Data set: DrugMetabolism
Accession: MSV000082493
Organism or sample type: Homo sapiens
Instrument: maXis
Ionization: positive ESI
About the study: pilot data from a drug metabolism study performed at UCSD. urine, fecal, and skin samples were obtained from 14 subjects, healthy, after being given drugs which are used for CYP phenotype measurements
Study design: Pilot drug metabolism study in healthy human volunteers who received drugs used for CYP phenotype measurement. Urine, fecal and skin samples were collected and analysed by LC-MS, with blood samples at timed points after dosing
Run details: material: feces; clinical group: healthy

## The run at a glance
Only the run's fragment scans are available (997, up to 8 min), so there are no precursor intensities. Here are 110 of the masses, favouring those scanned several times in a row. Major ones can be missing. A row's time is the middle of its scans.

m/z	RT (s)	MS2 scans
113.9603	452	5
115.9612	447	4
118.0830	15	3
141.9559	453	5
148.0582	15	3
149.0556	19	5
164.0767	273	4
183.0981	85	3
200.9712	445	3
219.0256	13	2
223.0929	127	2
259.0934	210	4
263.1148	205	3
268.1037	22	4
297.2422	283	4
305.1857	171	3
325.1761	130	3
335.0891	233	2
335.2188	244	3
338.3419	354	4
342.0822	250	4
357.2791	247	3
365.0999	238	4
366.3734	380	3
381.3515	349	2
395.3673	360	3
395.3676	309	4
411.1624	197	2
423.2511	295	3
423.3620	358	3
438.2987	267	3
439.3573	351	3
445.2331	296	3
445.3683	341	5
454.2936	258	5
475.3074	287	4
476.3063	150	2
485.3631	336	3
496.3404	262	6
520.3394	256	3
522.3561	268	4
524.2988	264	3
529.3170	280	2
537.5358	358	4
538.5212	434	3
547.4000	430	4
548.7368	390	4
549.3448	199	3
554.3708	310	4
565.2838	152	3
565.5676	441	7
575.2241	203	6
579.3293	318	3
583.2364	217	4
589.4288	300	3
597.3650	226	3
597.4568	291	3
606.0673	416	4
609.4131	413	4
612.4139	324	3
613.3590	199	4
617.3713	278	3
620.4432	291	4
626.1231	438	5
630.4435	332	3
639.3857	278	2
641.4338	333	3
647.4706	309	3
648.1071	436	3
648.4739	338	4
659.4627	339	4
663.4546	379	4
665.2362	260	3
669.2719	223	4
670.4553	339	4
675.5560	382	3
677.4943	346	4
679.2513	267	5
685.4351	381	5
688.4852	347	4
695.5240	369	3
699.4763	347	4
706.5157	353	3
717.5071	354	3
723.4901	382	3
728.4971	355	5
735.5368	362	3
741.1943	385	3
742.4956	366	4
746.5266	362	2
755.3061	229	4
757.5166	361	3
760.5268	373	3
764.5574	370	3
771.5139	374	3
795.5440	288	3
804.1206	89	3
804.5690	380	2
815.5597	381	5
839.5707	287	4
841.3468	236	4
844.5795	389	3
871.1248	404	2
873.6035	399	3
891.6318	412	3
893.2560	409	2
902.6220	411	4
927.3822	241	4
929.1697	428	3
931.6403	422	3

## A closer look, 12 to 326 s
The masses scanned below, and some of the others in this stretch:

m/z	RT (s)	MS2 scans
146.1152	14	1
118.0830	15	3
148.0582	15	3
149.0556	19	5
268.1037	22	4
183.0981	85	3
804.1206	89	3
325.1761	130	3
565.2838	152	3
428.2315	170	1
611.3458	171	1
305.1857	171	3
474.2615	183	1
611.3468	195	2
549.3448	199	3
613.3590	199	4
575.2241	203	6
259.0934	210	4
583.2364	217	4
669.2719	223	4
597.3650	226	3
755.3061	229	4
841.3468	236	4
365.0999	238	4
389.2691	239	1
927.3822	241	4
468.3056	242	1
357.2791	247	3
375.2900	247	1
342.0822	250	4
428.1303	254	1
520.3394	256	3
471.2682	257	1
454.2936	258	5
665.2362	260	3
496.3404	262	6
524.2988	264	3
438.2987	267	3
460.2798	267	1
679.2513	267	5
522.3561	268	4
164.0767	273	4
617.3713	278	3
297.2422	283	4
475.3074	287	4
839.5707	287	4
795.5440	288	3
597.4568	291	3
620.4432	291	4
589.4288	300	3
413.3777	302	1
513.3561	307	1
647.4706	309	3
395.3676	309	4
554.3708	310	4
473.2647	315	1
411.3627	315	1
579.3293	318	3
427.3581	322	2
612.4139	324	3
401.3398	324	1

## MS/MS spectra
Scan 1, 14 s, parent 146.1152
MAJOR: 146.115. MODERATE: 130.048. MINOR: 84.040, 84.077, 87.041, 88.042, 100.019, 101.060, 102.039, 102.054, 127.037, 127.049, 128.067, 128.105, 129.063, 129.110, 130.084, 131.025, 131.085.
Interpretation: Neutral losses: H2O to 128.105, C3H9N to 87.041. Low-mass fragments fit 102.054 C4H8NO2+. Formula: undetermined. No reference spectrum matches.

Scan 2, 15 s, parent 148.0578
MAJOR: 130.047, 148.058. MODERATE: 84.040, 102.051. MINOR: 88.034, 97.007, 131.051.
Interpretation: Composition C3H11NNaO4+; not identified further. Another ion of the same compound would help confirm this. (p = 0.92).
Assigned peaks: 84.040: C2H7NNaO+ loss of CH2O2 + H2O; 130.047: C3H9NNaO3+ loss of H2O; 148.058: precursor

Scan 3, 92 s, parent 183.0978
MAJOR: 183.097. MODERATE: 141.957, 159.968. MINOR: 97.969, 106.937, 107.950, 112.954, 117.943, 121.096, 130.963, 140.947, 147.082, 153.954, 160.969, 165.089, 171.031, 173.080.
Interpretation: Reads as inorganic or metal-containing ion. This scan alone may not settle the call. (p = 0.78)

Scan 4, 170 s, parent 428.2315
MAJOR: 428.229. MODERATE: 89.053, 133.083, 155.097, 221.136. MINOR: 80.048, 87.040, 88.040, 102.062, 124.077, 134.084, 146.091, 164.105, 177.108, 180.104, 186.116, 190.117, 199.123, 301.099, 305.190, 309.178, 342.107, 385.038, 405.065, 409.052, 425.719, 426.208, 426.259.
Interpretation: Low-mass fragments fit 124.077 C7H10NO+, 88.040 C3H6NO2+. Formula: undetermined. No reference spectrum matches.

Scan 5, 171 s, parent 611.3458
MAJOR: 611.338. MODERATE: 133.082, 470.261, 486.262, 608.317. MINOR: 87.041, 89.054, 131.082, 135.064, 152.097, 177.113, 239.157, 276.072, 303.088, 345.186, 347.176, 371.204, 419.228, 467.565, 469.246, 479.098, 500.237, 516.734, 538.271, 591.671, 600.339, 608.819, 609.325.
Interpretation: Tentative composition C33H47N4O7+. This scan alone may not settle the call. (p = 0.69).
Assigned peaks: 131.082: C5H11N2O2+; 135.064: C5H11O4+; 239.157: C9H23N2O5+; 347.176: C22H23N2O2+; 470.261: C26H36N3O5+; 611.338: precursor

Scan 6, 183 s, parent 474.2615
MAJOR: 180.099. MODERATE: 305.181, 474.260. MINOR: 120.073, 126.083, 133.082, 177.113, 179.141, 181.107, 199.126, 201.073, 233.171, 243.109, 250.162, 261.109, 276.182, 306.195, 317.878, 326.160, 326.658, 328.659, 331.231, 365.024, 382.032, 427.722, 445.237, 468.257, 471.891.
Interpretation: Ranked ion formulas (unconfirmed): C22H40N3O6S+ 0.09. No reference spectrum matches.

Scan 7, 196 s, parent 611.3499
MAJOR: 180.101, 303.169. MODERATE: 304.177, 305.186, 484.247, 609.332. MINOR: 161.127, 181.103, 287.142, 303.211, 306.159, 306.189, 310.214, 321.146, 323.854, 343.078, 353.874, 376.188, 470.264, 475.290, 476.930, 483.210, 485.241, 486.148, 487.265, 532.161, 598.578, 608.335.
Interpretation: Tentative composition C33H47N4O7+. This scan alone may not settle the call. (p = 0.55).
Assigned peaks: 161.127: C7H17N2O2+; 180.101: C10H14NO2+; 287.142: C21H19O+; 303.169: C17H23N2O3+; 303.211: C23H27+; 304.177: C20H22N3+; 306.159: C19H20N3O+; 343.078: C18H15O7+; 483.210: C26H31N2O7+; 487.265: C28H39O7+

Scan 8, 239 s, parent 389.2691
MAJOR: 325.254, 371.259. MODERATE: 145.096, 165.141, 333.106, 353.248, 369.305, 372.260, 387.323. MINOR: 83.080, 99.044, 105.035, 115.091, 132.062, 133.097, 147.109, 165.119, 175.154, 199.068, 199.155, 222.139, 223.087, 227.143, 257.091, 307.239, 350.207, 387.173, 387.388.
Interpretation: Composition C24H37O4+; not identified further. (p = 0.94).
Ranked candidates for C24H36O4 [M+H]+: 0.10 3,12-Diketocholanic acid, CC(CCC(=O)O)C1CCC2C3CCC4CC(=O)CCC4(C)C3CC(=O)C12C; 0.06 7,12-Dioxo-5beta-cholan-24-oic acid, CC(CCC(=O)O)C1CCC2C3C(=O)CC4CCCCC4(C)C3CC(=O)C12C; 0.04 3alpha-Hydroxy-12-oxo-5beta-chol-8-en-24-oic Acid, CC(CCC(=O)O)C1CCC2C3=C(CC(=O)C21C)C1(C)CCC(O)CC1CC3; 0.80 other
Assigned peaks: 99.044: C5H7O2+; 105.035: C7H5O+; 227.143: C16H19O+; 307.239: C23H31+; 325.254: C23H33O+ loss of CH2O2 + H2O; 353.248: C24H33O2+ loss of 2 H2O; 371.259: C24H35O3+ loss of H2O

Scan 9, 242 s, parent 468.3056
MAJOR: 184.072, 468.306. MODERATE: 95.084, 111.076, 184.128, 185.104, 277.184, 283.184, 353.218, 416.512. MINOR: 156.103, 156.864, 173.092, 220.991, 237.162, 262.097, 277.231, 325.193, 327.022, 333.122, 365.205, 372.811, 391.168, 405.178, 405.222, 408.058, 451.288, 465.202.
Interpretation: Tentative composition C22H47NO7P+. This scan alone may not settle the call.

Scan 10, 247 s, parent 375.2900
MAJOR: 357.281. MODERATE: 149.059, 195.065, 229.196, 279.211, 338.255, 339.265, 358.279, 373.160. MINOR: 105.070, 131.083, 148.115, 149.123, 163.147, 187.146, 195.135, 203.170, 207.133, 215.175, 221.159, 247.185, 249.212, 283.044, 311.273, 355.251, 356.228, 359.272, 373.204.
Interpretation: Composition C24H39O3+; not identified further. (p = 0.91).
Ranked candidates for C24H38O3 [M+H]+: 0.06 CC(CCC(=O)O)C1CCC2C3C(=O)CC4CCCCC4(C)C3CCC12C; 0.05 CC(CCC(=O)O)C1CCC2C3CCC4CCCCC4(C)C3CC(=O)C12C; 0.89 other
Assigned peaks: 105.070: C8H9+; 131.083: C10H11+; 149.059: C9H9O2+; 163.147: C12H19+; 187.146: C14H19+; 195.135: C12H19O2+; 229.196: C17H25+; 279.211: C21H27+; 311.273: C23H35+ loss of CH2O2 + H2O; 339.265: C24H35O+ loss of 2 H2O; 357.281: C24H37O2+ loss of H2O

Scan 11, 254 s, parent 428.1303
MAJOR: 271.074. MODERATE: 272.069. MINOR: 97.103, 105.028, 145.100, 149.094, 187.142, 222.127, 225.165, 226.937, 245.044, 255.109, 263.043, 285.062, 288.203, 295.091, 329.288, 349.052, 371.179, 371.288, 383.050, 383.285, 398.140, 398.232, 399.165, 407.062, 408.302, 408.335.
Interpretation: Ranked ion formulas (unconfirmed): C17H22N3O10+ 0.23. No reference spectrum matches.

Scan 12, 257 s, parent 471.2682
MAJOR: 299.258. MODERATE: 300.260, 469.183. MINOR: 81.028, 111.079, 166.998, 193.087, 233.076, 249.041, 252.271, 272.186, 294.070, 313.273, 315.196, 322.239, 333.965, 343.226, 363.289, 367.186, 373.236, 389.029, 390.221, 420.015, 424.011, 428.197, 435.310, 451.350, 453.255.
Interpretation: Tentatively the lipid LPG 15:0 (C21H43O9P, [M+H]+). (p = 0.58).
Assigned peaks: 233.076: C6H18O7P+; 299.258: C18H35O3+; 313.273: C19H37O3+; 343.226: C15H36O6P+; 367.186: C16H32O7P+

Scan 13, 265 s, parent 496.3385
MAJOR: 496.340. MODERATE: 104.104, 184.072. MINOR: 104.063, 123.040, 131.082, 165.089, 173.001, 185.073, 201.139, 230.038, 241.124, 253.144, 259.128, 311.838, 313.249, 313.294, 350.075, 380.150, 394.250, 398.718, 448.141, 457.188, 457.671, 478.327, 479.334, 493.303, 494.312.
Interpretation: Composition C24H51NO7P+; not identified further. (p = 0.98). Likely class: Glycerophospholipids.
Assigned peaks: 184.072: C5H15NO4P+; 259.128: C9H24O6P+; 313.249: C22H33O+; 394.250: C22H37NO3P+; 478.327: C24H49NO6P+ loss of H2O; 496.340: precursor

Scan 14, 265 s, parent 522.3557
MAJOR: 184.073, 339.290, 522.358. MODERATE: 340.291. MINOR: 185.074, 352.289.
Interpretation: Composition C26H53NO7P+; not identified further. (p = 0.95). Likely class: Glycerophospholipids.
Assigned peaks: 184.073: C5H15NO4P+; 339.290: C21H39O3+; 522.358: precursor

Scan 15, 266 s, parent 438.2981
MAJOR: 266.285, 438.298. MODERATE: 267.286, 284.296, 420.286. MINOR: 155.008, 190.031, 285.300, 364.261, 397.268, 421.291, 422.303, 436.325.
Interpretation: Tentative: LPE O-16:1 (C21H44NO6P, [M+H]+). Belongs to ether lysophosphatidylethanolamine.
Assigned peaks: 266.285: C18H36N+; 284.296: C18H38NO+; 364.261: C18H39NO4P+ loss of C3H6O2; 420.286: C21H43NO5P+ loss of H2O; 438.298: precursor

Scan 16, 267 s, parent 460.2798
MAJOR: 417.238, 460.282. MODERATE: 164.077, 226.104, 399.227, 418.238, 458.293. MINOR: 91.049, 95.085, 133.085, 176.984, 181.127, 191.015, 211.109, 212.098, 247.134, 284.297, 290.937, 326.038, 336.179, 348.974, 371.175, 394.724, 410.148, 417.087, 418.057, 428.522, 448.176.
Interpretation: Elutes with scan 15, and together they fit one molecule, C21H44NO6P, as [M+H]+ there and [M+Na]+ here. So this ion is probably C21H44NNaO6P+.
Assigned peaks: 95.085: C7H11+; 247.134: C15H19O3+; 399.227: C19H37NaO5P+ loss of C2H7NO; 417.238: C19H39NaO6P+ loss of C2H5N; 460.282: precursor

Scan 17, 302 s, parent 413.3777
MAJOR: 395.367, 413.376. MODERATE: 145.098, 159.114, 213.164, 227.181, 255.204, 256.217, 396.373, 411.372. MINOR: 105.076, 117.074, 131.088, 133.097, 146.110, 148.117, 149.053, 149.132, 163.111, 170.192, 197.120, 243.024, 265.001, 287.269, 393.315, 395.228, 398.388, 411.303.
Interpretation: Composition C29H49O+; not identified further. (p = 0.96).
Assigned peaks: 149.132: C11H17+; 163.111: C11H15O+; 213.164: C16H21+; 287.269: C21H35+; 395.367: C29H47+ loss of H2O; 413.376: precursor

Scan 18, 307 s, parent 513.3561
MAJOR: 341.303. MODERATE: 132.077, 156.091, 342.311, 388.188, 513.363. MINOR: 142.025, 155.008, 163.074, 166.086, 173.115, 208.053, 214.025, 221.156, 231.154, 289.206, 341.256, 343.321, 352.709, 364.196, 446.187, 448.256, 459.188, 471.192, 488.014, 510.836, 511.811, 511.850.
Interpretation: Tentative composition C30H50NaO5+. This scan alone may not settle the call. (p = 0.75).
Assigned peaks: 173.115: C9H17O3+; 341.303: C21H41O3+; 343.321: C21H43O3+

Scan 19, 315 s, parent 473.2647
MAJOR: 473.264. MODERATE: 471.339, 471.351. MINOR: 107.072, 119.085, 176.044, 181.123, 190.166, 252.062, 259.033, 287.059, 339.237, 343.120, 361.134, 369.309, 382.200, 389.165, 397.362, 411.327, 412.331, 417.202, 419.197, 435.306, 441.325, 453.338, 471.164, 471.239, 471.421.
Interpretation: Neutral losses: C4H8 to 417.202, C3H9NO2 to 382.200. Formula: undetermined. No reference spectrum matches.

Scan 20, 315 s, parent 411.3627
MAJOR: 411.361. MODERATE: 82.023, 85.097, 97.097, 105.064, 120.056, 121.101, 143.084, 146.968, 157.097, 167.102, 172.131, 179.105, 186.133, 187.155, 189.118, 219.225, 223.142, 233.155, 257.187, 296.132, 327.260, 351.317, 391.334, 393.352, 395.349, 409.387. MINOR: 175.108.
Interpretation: Tentative composition C29H47O+. Some main peaks are unassigned, so the spectrum may be mixed.

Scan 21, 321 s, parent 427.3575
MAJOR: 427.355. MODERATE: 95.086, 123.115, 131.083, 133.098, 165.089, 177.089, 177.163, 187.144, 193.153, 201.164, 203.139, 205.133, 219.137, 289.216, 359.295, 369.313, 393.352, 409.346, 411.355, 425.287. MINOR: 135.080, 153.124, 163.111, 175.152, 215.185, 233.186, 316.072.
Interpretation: Tentative composition C29H47O2+. (p = 0.89).
Assigned peaks: 95.086: C7H11+; 123.115: C9H15+; 135.080: C9H11O+; 163.111: C11H15O+; 165.089: C10H13O2+; 177.089: C11H13O2+; 177.163: C13H21+; 201.164: C15H21+; 219.137: C14H19O2+; 289.216: C19H29O2+; 359.295: C24H39O2+ loss of C5H8; 369.313: C26H41O+ loss of C3H6O; 409.346: C29H45O+ loss of H2O; 427.355: precursor

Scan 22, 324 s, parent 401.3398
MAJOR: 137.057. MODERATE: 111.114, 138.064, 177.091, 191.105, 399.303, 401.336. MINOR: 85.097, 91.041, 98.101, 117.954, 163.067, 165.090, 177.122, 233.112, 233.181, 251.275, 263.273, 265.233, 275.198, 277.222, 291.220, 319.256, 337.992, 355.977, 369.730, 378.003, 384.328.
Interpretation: Tentative composition C27H45O2+. Some main peaks are unassigned, so the spectrum may be mixed.

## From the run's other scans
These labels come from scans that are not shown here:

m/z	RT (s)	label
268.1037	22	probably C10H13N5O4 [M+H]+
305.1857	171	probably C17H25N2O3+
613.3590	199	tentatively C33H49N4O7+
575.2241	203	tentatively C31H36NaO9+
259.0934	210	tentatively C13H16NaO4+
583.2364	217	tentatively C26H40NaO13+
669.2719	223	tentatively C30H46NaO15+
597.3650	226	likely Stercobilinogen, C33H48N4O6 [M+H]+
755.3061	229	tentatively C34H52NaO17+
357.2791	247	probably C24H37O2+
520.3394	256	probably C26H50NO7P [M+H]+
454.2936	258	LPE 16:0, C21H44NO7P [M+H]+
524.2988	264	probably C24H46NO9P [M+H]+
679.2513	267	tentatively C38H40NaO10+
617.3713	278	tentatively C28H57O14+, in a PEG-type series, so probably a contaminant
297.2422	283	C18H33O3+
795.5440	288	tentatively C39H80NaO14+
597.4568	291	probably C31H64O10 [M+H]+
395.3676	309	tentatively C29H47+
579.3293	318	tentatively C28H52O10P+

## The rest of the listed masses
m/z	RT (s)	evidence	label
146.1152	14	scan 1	unassigned
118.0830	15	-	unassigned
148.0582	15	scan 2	probably C3H11NNaO4+
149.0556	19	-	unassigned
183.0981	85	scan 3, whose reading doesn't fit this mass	unassigned
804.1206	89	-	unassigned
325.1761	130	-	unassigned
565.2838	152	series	probably an ethoxylated polymer, in a series 44.026 Da apart in neutral mass
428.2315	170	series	probably an ethoxylated polymer, in a series 44.026 Da apart in neutral mass
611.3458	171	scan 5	tentatively C33H47N4O7+
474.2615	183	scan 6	unassigned
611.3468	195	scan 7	tentatively C33H47N4O7+
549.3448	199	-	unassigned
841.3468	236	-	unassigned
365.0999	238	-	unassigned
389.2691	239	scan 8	C24H37O4+
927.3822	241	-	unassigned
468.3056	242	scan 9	tentatively C22H47NO7P+
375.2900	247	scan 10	C24H39O3+
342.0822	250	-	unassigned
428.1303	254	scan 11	unassigned
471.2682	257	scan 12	tentatively LPG 15:0, C21H43O9P [M+H]+
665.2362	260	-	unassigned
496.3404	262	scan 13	C24H51NO7P+
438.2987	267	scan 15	tentatively LPE O-16:1 or an isomer, C21H44NO6P [M+H]+
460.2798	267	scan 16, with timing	probably [M+Na]+ of the molecule that gives 438.2987 (tentatively LPE O-16:1 or an isomer)
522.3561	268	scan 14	C26H53NO7P+
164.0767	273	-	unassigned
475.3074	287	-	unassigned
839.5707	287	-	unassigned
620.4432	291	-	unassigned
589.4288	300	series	probably an ethoxylated polymer, in a series 44.026 Da apart in neutral mass
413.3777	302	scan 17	C29H49O+
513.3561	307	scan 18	tentatively C30H50NaO5+
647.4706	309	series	probably an ethoxylated polymer, in a series 44.026 Da apart in neutral mass
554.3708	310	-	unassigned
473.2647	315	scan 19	unassigned
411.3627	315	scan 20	tentatively C29H47O+ (the spectrum may be mixed)
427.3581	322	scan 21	tentatively C29H47O2+
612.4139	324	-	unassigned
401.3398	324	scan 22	tentatively C27H45O2+ (the spectrum may be mixed)

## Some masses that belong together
- At 267 s, 2 masses probably come from one molecule, tentatively LPE O-16:1 or an isomer (C21H44NO6P): 438.2987 [M+H]+ and 460.2798 [M+Na]+.